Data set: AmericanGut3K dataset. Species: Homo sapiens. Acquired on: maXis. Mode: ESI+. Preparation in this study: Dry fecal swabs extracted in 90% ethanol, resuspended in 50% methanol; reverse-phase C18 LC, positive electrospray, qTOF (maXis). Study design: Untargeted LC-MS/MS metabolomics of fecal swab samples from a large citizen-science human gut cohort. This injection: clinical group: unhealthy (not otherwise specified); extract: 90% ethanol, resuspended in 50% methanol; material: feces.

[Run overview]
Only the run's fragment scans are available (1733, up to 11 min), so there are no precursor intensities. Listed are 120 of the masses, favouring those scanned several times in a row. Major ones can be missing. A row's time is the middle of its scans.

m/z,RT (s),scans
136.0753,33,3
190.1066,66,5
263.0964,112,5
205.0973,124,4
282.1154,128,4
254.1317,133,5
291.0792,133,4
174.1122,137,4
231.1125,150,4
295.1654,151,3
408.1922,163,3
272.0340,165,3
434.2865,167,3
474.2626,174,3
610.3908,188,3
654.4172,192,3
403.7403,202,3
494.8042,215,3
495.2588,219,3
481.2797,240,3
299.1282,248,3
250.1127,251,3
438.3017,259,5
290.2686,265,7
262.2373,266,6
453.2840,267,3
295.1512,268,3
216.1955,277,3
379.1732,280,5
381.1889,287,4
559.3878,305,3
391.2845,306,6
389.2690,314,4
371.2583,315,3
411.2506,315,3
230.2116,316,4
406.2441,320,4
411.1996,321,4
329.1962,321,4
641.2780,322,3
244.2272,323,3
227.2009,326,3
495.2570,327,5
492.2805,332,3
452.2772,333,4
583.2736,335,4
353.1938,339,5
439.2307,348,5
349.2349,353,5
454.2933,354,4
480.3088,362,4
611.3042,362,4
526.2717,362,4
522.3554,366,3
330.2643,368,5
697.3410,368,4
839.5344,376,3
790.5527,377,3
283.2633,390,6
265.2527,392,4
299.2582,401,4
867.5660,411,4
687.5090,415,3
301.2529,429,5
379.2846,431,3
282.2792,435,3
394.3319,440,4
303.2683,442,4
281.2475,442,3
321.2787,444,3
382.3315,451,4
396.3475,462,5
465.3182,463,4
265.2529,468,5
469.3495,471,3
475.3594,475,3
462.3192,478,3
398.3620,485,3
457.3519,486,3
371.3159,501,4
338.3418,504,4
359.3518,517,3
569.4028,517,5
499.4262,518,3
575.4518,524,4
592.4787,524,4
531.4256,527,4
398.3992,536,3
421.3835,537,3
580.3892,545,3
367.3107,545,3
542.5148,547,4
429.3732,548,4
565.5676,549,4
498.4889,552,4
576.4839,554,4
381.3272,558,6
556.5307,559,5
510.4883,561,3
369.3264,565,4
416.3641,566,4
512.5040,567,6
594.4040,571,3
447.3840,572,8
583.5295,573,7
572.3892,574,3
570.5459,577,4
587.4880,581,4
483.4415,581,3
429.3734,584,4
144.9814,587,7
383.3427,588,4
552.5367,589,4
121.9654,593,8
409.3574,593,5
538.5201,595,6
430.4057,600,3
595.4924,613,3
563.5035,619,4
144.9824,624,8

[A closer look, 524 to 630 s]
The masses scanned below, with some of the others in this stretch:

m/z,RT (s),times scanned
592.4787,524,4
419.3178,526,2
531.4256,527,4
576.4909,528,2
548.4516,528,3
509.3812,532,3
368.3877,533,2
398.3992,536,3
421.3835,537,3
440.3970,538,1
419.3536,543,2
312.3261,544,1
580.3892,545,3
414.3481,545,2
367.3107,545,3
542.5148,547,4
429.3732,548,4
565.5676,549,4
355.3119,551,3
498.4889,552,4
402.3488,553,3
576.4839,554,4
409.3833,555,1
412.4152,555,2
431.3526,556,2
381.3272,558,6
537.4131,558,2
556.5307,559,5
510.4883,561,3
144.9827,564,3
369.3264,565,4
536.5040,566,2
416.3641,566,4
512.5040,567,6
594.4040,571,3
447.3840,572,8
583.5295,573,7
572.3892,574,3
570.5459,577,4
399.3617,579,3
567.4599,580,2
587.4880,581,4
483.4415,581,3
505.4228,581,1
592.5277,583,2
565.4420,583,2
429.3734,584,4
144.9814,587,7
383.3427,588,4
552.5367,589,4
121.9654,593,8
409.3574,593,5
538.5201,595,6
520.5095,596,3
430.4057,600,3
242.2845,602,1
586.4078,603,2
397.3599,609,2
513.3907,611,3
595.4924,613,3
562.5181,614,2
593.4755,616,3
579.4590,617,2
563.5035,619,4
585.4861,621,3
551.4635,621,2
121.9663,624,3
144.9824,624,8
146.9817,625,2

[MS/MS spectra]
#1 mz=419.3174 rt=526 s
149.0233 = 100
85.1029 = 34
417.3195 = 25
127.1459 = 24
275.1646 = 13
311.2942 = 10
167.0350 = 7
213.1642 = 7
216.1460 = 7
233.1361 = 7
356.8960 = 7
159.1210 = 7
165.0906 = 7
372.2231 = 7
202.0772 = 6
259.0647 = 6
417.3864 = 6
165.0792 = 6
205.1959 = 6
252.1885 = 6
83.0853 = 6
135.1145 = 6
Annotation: Fragments with one fitting formula: 165.0906 C10H13O2+, 83.0853 C6H11+.

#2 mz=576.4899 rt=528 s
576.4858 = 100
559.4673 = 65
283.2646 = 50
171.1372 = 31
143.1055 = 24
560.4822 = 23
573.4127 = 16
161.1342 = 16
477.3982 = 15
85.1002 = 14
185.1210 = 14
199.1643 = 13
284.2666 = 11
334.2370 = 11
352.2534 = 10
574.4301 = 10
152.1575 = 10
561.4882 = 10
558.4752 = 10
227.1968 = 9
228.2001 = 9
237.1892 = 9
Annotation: Fragments with one fitting formula: 171.1372 C10H19O2+.

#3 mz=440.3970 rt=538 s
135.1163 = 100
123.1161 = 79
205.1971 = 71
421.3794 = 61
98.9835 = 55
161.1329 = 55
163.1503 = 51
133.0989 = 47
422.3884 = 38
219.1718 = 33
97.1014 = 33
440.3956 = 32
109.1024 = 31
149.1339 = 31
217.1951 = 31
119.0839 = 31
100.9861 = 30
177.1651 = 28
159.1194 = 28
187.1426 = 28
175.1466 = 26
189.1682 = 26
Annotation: Fragments with one fitting formula: 135.1163 C10H15+, 123.1161 C9H15+, 97.1014 C7H13+.

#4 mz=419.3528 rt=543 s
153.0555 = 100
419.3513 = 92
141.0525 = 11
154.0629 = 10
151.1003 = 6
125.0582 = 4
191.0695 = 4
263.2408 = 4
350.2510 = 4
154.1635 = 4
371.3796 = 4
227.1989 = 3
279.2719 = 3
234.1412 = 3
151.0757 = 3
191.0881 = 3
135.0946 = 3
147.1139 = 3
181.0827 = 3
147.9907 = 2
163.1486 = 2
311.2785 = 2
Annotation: Tentative composition C27H47O3+. This scan alone may not settle the call.

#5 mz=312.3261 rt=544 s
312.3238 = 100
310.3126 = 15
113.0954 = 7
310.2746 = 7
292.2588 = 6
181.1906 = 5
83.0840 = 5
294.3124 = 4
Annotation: Tentative composition C20H42NO+.

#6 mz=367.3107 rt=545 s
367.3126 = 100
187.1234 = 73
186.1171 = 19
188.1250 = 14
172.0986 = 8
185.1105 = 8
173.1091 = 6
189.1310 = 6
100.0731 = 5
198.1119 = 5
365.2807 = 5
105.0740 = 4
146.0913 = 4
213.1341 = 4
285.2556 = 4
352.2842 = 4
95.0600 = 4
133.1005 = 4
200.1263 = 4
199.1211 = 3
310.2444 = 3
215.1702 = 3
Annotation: Fragments with one fitting formula: 133.1005 C10H13+, 95.0600 C5H7N2+.

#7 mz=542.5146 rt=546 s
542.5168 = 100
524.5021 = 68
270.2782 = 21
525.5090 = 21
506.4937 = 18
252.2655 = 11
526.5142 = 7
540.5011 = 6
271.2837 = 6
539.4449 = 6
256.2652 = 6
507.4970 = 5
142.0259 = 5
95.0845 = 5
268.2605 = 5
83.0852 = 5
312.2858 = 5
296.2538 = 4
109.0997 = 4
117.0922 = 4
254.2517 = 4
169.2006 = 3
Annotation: Mass differences fit H2O to 524.5021. Ranked ion formulas (unconfirmed): C33H68NO4+ 0.90. The first would be C33H67NO4 as [M+H]+. If C33H68NO4+: fragment formulas: 524.5021 C33H66NO3+, 270.2782 C17H36NO+, 95.0845 C7H11+, 83.0852 C6H11+.

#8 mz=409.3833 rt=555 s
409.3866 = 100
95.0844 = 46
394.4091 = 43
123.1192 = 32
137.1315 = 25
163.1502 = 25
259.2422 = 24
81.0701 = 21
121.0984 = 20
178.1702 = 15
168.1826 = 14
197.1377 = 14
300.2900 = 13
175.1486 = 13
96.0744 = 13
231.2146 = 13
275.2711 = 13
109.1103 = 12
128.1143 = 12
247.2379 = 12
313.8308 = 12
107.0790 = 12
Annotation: Fragments with one fitting formula: 81.0701 C6H9+.

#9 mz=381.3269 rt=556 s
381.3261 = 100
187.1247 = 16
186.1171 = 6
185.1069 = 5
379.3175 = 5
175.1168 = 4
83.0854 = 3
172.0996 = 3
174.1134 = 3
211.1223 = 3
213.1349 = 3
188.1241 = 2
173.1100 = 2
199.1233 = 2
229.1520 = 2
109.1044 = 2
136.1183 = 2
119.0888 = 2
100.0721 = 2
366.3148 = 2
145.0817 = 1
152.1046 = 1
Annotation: Fragments with one fitting formula: 83.0854 C6H11+.

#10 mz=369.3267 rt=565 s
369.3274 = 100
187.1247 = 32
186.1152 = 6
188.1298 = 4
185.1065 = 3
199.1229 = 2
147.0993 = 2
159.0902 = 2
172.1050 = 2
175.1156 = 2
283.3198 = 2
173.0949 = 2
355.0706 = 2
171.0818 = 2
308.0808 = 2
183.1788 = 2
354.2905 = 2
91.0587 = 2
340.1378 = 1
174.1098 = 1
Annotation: Tentative composition C25H41N2+. This scan alone may not settle the call.

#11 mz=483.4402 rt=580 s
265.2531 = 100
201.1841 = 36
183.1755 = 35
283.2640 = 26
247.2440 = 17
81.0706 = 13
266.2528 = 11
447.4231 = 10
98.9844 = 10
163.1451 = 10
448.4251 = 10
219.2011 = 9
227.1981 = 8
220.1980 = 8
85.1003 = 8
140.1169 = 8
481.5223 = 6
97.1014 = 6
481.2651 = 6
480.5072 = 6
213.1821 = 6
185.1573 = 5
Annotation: Ion formula C30H59O4+; adduct and structure open. This scan alone may not settle the call.

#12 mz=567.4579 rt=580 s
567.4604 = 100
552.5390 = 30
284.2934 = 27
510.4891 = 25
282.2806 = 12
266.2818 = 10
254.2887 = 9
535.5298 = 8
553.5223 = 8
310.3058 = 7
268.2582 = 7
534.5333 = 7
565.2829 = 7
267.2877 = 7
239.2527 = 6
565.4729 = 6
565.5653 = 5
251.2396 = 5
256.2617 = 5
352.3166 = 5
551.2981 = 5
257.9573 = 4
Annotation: No annotation.

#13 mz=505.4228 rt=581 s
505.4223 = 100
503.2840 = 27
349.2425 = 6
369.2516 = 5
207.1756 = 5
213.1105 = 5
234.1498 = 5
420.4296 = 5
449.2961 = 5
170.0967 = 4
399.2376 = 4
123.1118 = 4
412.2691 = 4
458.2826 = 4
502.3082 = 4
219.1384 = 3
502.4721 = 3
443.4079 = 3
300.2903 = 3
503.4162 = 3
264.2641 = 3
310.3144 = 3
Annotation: Tentative composition C30H58NaO4+. Another ion of the same compound would help confirm this.

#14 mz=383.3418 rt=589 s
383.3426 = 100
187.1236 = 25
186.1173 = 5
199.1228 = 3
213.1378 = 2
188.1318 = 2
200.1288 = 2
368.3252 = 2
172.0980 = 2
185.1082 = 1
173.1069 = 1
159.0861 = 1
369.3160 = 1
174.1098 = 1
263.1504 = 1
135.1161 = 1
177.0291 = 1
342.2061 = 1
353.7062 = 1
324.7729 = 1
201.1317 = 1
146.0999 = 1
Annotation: Tentative composition C26H43N2+. This scan alone may not settle the call.

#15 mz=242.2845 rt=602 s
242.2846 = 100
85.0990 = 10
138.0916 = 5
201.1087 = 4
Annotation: Tentative composition C16H36N+.

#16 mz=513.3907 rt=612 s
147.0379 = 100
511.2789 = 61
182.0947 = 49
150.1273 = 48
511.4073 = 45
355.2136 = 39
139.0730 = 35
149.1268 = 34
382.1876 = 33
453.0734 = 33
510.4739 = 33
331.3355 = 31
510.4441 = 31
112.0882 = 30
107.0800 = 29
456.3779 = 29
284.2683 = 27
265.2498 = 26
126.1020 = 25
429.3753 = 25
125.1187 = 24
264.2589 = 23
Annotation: Fragments with one fitting formula: 150.1273 C10H16N+, 126.1020 C6H12N3+.

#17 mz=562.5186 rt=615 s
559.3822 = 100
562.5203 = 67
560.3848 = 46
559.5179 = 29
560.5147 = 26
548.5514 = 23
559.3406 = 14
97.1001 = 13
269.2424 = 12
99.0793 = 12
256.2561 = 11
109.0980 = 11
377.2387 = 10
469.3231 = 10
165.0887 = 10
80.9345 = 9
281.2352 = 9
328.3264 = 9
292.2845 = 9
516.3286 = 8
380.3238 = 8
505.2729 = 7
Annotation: Ion formula C36H68NO3+; adduct and structure open. This scan alone may not settle the call.

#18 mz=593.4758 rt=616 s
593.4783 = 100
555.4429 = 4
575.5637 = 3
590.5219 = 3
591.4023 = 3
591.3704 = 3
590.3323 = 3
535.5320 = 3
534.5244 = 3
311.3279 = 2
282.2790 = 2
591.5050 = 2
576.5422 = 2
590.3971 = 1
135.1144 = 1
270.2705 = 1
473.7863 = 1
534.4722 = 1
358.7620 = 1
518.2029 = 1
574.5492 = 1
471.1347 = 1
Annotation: Tentative composition C36H65O6+. This scan alone may not settle the call.

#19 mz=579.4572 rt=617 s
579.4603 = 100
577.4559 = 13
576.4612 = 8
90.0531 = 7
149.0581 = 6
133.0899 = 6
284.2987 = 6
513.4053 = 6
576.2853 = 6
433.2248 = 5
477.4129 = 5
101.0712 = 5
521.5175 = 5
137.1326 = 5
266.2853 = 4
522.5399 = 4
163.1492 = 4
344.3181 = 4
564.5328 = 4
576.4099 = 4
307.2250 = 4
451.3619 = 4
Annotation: Fragments with one fitting formula: 137.1326 C10H17+, 101.0712 C4H9N2O+.

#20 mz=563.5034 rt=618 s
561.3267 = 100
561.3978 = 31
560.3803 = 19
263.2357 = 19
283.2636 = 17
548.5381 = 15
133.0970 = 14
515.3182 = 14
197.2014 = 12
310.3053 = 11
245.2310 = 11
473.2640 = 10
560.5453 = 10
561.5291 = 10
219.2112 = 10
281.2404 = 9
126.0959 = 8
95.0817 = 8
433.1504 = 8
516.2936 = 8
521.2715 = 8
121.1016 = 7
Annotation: Tentative composition C36H67O4+. Some main peaks are unassigned, so the spectrum may be mixed.

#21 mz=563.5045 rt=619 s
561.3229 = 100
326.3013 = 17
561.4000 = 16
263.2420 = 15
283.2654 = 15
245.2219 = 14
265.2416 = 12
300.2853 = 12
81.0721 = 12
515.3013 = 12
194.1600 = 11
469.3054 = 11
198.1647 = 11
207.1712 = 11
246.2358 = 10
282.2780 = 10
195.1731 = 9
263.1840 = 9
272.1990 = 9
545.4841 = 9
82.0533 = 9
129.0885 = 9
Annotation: Ion formula C36H67O4+; adduct and structure open. This scan alone may not settle the call. Some main peaks are unassigned, so the spectrum may be mixed.

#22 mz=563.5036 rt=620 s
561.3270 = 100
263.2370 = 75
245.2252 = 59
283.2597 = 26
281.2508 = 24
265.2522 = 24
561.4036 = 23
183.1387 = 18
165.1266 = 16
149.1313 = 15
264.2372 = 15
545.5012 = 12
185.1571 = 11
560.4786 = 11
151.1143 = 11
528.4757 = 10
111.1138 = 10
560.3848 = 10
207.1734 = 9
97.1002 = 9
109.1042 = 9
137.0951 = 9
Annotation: Ion formula C36H67O4+; adduct and structure open.

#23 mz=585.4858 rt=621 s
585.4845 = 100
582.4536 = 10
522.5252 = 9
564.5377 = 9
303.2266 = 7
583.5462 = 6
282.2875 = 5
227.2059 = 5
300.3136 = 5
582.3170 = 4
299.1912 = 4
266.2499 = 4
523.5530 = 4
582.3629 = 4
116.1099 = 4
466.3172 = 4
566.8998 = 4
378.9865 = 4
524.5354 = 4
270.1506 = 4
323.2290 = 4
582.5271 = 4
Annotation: Ion formula C36H66NaO4+; adduct and structure open. Another ion of the same compound would help confirm this.

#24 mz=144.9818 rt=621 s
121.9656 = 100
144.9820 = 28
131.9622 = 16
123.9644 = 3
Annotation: Reads as inorganic or metal-containing ion. (p = 0.80)

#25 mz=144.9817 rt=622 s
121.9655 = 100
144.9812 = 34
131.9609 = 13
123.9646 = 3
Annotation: Reads as inorganic or metal-containing ion. (p = 0.80)

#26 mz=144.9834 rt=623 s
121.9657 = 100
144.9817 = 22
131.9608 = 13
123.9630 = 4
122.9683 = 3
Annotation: Tentative composition C5H2N2NaS+. This scan alone may not settle the call. Some main peaks are unassigned, so the spectrum may be mixed.

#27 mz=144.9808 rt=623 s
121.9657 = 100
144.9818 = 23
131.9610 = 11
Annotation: Reads as inorganic or metal-containing ion. (p = 0.80)

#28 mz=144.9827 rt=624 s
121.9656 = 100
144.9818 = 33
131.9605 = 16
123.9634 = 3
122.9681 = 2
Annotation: Reads as inorganic or metal-containing ion. (p = 0.80)

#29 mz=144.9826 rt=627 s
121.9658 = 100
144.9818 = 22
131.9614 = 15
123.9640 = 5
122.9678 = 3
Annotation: Reads as inorganic or metal-containing ion. (p = 0.80)

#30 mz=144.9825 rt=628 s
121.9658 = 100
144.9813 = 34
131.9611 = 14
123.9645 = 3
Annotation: Reads as inorganic or metal-containing ion. (p = 0.80)

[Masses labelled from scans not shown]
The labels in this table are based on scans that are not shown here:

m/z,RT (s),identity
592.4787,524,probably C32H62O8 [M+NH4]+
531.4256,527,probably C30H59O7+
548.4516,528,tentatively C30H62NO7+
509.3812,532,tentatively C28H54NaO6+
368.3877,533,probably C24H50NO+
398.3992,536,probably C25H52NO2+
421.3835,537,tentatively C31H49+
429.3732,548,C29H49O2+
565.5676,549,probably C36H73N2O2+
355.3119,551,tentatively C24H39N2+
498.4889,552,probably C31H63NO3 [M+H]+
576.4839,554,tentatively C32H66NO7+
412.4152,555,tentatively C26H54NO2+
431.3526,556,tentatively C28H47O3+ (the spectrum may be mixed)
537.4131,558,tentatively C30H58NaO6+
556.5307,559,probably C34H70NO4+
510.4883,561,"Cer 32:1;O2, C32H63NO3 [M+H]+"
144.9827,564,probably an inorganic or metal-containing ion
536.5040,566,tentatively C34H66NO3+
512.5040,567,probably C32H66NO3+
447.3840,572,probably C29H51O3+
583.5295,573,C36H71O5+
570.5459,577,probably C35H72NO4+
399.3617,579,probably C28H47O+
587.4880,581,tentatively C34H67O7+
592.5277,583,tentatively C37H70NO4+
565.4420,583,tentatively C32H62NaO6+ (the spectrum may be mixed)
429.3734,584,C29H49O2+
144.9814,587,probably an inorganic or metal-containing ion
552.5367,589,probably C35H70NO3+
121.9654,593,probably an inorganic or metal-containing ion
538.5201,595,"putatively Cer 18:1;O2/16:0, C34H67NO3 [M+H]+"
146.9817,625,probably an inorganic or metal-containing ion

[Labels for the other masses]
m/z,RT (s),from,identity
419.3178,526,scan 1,not assigned
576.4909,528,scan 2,not assigned
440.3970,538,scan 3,not assigned
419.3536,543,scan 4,tentatively C27H47O3+
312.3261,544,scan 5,tentatively C20H42NO+
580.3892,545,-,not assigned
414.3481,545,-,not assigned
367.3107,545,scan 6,not assigned
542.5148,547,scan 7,not assigned
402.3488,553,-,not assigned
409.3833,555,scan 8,not assigned
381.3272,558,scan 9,not assigned
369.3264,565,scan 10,tentatively C25H41N2+
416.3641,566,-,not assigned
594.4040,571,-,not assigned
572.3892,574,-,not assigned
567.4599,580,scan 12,not assigned
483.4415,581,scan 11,probably C30H59O4+
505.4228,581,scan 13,tentatively C30H58NaO4+
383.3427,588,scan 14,tentatively C26H43N2+
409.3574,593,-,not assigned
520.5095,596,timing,probably [M+H-H2O]+ of the molecule that gives 538.5201 (putatively Cer 18:1;O2/16:0)
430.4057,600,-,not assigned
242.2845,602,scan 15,tentatively C16H36N+
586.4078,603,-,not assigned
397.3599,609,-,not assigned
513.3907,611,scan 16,not assigned
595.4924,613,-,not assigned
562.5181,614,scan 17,probably C36H68NO3+
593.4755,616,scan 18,tentatively C36H65O6+
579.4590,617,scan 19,not assigned
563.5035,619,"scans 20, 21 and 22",tentatively C36H67O4+ (the spectrum may be mixed)
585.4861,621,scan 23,probably C36H66NaO4+
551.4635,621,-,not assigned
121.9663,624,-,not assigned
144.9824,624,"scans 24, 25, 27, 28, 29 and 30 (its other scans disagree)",probably an inorganic or metal-containing ion

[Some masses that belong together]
- At 595 s, 2 masses probably come from one molecule, putatively Cer 18:1;O2/16:0 (C34H67NO3): 538.5201 [M+H]+ and 520.5095 [M+H-H2O]+.